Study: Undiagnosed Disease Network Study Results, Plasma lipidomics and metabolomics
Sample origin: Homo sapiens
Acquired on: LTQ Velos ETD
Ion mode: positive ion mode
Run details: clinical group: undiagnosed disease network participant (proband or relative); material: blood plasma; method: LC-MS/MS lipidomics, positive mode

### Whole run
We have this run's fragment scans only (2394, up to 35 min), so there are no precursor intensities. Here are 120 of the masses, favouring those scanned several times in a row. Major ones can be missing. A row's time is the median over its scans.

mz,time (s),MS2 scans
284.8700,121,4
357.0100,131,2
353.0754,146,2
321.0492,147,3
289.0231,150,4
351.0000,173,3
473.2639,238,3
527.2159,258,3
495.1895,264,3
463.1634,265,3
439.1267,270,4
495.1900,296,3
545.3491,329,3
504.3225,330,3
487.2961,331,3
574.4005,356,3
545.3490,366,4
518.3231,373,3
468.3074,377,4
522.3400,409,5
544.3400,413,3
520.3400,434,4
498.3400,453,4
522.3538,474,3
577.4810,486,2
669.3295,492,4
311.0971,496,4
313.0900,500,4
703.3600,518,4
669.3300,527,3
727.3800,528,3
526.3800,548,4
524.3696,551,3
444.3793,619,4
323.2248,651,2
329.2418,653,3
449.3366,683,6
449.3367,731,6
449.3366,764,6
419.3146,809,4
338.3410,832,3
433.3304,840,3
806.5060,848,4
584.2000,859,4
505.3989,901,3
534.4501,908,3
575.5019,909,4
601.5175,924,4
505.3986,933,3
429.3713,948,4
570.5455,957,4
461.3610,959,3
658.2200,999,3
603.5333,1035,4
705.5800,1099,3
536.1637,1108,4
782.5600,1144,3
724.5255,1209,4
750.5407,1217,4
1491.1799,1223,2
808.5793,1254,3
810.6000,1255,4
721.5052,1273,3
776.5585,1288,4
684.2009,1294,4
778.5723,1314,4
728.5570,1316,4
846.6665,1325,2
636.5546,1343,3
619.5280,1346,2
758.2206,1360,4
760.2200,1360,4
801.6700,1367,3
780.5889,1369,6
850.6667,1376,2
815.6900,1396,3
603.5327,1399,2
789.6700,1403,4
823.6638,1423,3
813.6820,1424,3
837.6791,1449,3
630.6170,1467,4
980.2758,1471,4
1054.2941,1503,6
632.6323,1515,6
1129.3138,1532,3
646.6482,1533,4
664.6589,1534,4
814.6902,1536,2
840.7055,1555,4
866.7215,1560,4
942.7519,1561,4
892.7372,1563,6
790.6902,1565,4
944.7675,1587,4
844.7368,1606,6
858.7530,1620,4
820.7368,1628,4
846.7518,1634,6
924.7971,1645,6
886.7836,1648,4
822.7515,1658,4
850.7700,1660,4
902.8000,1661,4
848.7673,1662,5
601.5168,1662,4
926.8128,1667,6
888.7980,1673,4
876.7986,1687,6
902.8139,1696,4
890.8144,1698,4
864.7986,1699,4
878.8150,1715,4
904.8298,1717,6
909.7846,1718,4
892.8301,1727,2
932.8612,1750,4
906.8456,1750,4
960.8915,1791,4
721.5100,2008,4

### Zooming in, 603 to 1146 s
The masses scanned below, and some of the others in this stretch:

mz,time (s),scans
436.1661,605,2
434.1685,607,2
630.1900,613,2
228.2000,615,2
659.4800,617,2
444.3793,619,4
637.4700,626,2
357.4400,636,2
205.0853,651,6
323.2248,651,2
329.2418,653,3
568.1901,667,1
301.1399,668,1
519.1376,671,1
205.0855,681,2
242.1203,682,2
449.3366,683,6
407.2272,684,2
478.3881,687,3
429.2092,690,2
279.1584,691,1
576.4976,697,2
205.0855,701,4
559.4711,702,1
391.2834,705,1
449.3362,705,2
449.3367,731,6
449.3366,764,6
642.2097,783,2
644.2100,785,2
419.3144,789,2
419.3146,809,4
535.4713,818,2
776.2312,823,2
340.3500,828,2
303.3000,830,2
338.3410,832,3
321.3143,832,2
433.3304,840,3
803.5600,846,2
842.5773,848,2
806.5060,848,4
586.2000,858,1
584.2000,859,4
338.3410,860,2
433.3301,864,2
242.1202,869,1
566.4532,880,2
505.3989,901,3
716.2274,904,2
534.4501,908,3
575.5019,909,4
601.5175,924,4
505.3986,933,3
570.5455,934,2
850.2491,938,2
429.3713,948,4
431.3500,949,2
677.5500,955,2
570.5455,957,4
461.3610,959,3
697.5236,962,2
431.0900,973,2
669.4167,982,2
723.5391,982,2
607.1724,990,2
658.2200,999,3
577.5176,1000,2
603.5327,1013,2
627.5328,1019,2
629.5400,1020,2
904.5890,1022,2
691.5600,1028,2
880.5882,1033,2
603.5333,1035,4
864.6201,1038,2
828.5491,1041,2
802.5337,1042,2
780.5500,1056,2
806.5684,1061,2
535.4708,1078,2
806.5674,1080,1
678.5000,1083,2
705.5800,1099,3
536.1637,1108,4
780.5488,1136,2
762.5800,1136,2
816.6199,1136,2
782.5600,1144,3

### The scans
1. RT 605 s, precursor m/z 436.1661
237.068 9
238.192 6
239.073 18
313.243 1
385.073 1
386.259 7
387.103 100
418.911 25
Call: Tentative formulas, best first: C26H27ClNO3+, score 0.17. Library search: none.

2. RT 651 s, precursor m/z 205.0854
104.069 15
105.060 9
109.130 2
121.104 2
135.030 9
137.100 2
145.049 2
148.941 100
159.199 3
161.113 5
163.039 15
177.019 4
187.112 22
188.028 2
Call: Best ion formula, uncertain: C12H13O3+. A better scan would help confirm this. Much of the strong signal is not assigned to this ion.

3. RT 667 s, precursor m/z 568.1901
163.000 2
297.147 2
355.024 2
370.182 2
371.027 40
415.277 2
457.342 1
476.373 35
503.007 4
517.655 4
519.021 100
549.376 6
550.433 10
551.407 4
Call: Reads as siloxane background ion. A better scan would help confirm this. (p = 0.93)

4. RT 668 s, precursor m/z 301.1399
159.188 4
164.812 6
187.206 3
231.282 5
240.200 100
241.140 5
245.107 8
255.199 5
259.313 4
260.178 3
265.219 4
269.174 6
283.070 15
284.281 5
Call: Composition C16H22NaO4+; not identified further. Another ion of the same compound would help confirm this.

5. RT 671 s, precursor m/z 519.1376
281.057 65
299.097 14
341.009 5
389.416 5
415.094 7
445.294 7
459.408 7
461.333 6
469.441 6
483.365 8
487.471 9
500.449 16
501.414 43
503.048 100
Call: Reads as siloxane background ion. A better scan would help confirm this. (p = 0.93)

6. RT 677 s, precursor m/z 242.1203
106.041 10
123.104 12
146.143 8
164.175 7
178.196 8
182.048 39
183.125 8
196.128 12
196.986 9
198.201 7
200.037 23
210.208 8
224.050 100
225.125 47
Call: Best ion formula, uncertain: C12H20NO2S+. A better scan would help confirm this. Much of the strong signal is not assigned to this ion.

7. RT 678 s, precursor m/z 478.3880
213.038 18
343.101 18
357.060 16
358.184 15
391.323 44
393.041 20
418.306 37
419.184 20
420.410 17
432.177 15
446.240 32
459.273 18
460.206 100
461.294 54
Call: Best ion formula, uncertain: C29H52NO4+. Much of the strong signal is not assigned to this ion.

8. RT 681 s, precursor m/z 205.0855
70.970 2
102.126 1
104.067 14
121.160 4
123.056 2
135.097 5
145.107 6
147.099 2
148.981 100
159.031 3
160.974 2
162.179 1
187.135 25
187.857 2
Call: Best ion formula, uncertain: C12H13O3+. A better scan would help confirm this. Much of the strong signal is not assigned to this ion.

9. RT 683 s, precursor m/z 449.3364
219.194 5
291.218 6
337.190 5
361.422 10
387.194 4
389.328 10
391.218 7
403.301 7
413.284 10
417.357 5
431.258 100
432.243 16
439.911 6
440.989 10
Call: Best ion formula, uncertain: C26H45N2O4+. A better scan would help confirm this. Much of the strong signal is not assigned to this ion.

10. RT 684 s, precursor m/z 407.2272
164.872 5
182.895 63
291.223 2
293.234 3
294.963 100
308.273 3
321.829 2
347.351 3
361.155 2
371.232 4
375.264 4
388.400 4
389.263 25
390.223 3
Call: Composition C20H39O4S2+; not identified further. A better scan would help confirm this. Much of the strong signal is not assigned to this ion.

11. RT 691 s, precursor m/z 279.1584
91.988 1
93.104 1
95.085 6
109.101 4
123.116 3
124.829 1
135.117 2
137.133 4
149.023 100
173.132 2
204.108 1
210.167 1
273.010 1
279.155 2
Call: [M+H]+ of C16H22O4; a weak lead is Dibutyl phthalate, CCCCOC(=O)c1ccccc1C(=O)OCCCC or something close to it. (p = 0.51). Likely class: Benzene and substituted derivatives.
Fragment ions: 149.023 C8H5O3+ (loss of C8H18O); 109.101 C8H13+ (loss of C8H10O4); 95.085 C7H11+ (loss of C9H12O4)

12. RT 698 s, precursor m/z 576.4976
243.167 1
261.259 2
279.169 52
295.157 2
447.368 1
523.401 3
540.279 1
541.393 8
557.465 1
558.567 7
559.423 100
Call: Composition C36H66NO4+; not identified further. A better scan would help confirm this. Much of the strong signal is not assigned to this ion.

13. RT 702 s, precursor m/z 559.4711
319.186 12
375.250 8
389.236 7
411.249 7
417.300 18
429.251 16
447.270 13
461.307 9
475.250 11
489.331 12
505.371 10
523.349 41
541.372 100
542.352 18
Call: Best ion formula, uncertain: C36H63O4+. A better scan would help confirm this. Much of the strong signal is not assigned to this ion.

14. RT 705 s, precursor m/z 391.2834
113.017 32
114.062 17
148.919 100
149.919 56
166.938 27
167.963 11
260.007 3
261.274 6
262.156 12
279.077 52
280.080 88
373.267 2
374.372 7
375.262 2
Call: Best ion formula, uncertain: C24H39O4+. A better scan would help confirm this. Much of the strong signal is not assigned to this ion.

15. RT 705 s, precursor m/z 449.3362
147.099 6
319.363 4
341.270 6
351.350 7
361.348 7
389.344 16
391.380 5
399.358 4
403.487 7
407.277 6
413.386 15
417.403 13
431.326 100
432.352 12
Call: Best ion formula, uncertain: C26H45N2O4+. (p = 0.86).
Fragment ions: 431.326 C26H43N2O3+ (loss of H2O); 361.348 C25H45O+ (loss of CN2O3)

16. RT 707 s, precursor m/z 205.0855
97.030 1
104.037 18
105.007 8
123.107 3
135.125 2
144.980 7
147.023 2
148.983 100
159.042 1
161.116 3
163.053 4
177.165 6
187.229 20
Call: Best ion formula, uncertain: C12H13O3+. A better scan would help confirm this. Much of the strong signal is not assigned to this ion.

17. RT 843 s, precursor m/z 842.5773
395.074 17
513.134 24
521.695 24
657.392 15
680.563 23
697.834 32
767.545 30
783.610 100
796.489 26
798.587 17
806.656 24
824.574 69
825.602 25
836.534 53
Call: Precursor loses CO2 to 798.587, C2H5NO2 to 767.545. No formula scored well. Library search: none.

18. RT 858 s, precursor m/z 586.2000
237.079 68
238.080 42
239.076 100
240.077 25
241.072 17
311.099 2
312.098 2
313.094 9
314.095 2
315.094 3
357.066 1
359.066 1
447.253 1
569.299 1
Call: Tentative formulas, best first: C30H37NO7PS+, score 0.45. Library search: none.

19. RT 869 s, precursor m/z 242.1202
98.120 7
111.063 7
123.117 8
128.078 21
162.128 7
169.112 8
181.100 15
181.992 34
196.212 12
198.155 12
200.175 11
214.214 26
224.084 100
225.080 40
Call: Low-mass fragments fit 162.128 C11H16N+, 123.117 C9H15+. No formula scored well. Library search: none.

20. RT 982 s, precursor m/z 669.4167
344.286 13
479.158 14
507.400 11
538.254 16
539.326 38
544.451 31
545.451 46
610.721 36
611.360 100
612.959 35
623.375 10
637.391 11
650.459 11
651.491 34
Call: Precursor loses CH4O to 637.391, C2H6O to 623.375. No formula scored well. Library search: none.

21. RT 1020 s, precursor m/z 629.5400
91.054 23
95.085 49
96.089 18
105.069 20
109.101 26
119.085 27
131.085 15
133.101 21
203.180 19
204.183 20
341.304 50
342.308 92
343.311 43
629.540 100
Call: Best ion formula, uncertain: C41H71O4+. What was isolated is the M+2 isotope of that ion. (p = 0.57)

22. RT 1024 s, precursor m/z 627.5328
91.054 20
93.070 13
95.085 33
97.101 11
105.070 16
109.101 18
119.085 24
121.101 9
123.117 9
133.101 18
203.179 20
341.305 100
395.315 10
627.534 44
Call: Best ion formula, uncertain: C41H71O4+.
Fragment ions: 627.534 C41H71O4+ (precursor); 395.315 C24H43O4+; 341.305 C21H41O3+; 203.179 C15H23+; 133.101 C10H13+; 123.117 C9H15+; 121.101 C9H13+; 119.085 C9H11+; 109.101 C8H13+; 105.070 C8H9+; 97.101 C7H13+; 95.085 C7H11+; 93.070 C7H9+; 91.054 C7H7+

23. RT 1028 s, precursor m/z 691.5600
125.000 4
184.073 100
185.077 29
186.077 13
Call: Reads as inorganic or metal-containing ion. A better scan would help confirm this. (p = 0.57)

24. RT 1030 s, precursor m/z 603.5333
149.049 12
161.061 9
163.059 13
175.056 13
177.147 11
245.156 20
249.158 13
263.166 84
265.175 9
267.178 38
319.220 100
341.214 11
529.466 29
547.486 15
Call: Best ion formula, uncertain: C39H71O4+.

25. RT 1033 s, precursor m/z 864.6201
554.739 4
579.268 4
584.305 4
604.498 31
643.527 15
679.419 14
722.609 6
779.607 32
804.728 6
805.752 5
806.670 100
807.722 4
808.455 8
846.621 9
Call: Best ion formula, uncertain: C46H90NO11S+. A better scan would help confirm this. Much of the strong signal is not assigned to this ion.

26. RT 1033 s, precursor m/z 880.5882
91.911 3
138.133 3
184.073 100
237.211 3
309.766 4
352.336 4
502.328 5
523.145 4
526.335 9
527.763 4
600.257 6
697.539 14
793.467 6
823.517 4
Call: Best ion formula, uncertain: C45H87NO13P+. A better scan would help confirm this. (p = 0.75).
Fragment ions: 502.328 C26H49NO6P+; 184.073 C5H15NO4P+

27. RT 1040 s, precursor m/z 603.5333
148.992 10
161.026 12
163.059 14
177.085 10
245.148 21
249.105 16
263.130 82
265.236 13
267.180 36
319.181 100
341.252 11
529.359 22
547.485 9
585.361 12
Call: Best ion formula, uncertain: C39H71O4+. A better scan would help confirm this. Much of the strong signal is not assigned to this ion.

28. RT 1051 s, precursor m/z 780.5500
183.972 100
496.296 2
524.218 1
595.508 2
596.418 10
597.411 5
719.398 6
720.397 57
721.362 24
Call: Best ion formula, uncertain: C44H79NO8P+. Much of the strong signal is not assigned to this ion.

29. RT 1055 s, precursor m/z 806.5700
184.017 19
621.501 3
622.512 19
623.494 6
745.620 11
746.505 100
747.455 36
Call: Best ion formula, uncertain: C46H81NO8P+. A better scan would help confirm this.

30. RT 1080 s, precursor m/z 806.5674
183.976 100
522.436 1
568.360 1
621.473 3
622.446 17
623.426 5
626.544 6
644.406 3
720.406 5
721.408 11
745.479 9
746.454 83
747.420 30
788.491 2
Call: Composition C46H81NO8P+; not identified further. A better scan would help confirm this. Much of the strong signal is not assigned to this ion.

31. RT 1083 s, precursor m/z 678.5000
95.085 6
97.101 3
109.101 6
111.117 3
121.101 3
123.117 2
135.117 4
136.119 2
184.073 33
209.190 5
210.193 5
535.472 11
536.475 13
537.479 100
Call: Low-mass fragments fit 109.101 C8H13+, 95.085 C7H11+. No formula scored well. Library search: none.

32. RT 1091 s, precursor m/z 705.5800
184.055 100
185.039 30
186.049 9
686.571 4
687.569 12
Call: Best ion formula, uncertain: C40H82O7P+. A better scan would help confirm this. Much of the strong signal is not assigned to this ion.

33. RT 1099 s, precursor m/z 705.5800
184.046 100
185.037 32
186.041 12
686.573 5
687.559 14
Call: Best ion formula, uncertain: C40H82O7P+. A better scan would help confirm this. Much of the strong signal is not assigned to this ion.

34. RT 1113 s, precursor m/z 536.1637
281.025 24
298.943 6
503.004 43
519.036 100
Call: Reads as siloxane background ion. A better scan would help confirm this. (p = 0.93)

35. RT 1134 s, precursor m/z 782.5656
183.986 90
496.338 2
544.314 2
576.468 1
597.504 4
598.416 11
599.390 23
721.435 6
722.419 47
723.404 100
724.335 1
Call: Best ion formula, uncertain: C44H81NO8P+. A better scan would help confirm this. Much of the strong signal is not assigned to this ion.

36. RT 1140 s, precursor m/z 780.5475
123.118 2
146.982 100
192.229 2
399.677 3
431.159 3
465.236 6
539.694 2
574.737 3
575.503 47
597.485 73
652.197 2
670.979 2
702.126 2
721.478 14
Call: Ion C42H80NNaO8P+, likely [M+Na]+ of C42H80NO8P; structure open. (p = 0.82). Likely class: Glycerophospholipids.
Fragment ions: 721.478 C39H71NaO8P+ (loss of C3H9N); 575.503 C37H67O4+; 465.236 C23H39NaO6P+; 146.982 C2H5NaO4P+

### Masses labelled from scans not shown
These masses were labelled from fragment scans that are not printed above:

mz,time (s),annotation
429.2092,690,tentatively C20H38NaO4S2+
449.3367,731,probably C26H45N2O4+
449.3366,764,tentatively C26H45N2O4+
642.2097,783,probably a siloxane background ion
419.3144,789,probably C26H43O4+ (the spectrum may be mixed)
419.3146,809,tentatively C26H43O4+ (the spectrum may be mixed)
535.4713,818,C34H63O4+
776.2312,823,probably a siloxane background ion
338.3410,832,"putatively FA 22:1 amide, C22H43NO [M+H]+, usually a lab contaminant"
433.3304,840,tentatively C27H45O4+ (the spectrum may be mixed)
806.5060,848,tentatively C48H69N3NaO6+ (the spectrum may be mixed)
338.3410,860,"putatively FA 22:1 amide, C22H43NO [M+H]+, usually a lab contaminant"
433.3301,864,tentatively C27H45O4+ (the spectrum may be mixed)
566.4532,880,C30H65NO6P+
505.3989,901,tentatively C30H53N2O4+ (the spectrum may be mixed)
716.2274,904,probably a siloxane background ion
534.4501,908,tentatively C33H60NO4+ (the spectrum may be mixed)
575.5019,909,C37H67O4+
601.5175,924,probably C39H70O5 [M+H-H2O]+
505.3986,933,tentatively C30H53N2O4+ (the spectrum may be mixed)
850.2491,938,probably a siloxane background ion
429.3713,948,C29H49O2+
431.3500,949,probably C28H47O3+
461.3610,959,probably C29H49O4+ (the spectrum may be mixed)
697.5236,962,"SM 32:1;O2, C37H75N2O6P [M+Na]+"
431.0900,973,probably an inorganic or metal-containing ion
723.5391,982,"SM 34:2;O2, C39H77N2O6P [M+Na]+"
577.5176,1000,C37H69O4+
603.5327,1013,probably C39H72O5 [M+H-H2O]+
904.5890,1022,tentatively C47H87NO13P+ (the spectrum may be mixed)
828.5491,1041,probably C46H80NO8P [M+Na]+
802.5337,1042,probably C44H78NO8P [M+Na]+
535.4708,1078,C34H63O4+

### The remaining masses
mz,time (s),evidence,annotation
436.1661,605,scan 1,unknown
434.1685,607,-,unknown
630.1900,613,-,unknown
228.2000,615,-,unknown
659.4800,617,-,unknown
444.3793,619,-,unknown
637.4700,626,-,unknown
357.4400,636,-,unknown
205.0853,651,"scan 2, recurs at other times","tentatively C12H13O3+ (the spectrum may be mixed) (perhaps background, or a peak's tail)"
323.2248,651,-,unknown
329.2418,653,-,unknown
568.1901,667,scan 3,probably a siloxane background ion
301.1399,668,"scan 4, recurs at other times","probably C16H22NaO4+ (perhaps background, or a peak's tail)"
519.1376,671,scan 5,probably a siloxane background ion
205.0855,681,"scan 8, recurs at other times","tentatively C12H13O3+ (the spectrum may be mixed) (perhaps background, or a peak's tail)"
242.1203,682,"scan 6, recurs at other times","tentatively C12H20NO2S+ (the spectrum may be mixed) (perhaps background, or a peak's tail)"
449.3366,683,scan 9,tentatively C26H45N2O4+ (the spectrum may be mixed)
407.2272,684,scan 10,probably C20H39O4S2+ (the spectrum may be mixed)
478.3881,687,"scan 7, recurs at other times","tentatively C29H52NO4+ (the spectrum may be mixed) (perhaps background, or a peak's tail)"
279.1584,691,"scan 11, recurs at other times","tentatively Dibutyl phthalate or an isomer, C16H22O4 [M+H]+, usually a lab contaminant (perhaps background, or a peak's tail)"
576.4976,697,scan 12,probably C36H66NO4+ (the spectrum may be mixed)
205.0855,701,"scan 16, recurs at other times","tentatively C12H13O3+ (the spectrum may be mixed) (perhaps background, or a peak's tail)"
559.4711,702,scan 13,tentatively C36H63O4+ (the spectrum may be mixed)
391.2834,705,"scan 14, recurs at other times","tentatively C24H39O4+ (the spectrum may be mixed) (perhaps background, or a peak's tail)"
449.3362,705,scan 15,tentatively C26H45N2O4+
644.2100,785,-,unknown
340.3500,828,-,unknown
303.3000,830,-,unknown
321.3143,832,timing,"probably [M+H-NH3]+ of the molecule that gives 338.3410 (putatively FA 22:1 amide), usually a lab contaminant"
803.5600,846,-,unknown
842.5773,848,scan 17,unknown
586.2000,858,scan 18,unknown
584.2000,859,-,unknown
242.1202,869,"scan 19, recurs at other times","unknown (perhaps background, or a peak's tail)"
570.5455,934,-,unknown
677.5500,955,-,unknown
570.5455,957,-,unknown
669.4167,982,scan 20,unknown
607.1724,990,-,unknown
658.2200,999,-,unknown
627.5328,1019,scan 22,tentatively C41H71O4+
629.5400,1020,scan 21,perhaps an isotope peak of C41H71O4+
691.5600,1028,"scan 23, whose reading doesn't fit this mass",unknown
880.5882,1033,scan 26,tentatively C45H87NO13P+
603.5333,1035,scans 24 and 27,tentatively C39H71O4+
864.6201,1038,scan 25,tentatively C46H90NO11S+ (the spectrum may be mixed)
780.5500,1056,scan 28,tentatively C44H79NO8P+ (the spectrum may be mixed)
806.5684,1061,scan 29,tentatively C46H81NO8P+
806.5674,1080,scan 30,probably C46H81NO8P+ (the spectrum may be mixed)
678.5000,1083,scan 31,unknown
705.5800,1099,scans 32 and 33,tentatively C40H82O7P+ (the spectrum may be mixed)
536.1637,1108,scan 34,probably a siloxane background ion
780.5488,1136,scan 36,probably C42H80NO8P [M+Na]+
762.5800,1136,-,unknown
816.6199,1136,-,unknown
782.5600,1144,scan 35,tentatively C44H81NO8P+ (the spectrum may be mixed)

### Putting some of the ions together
- At 832 s, 2 masses probably come from one molecule, putatively FA 22:1 amide (C22H43NO), usually a lab contaminant: 338.3410 [M+H]+ and 321.3143 [M+H-NH3]+.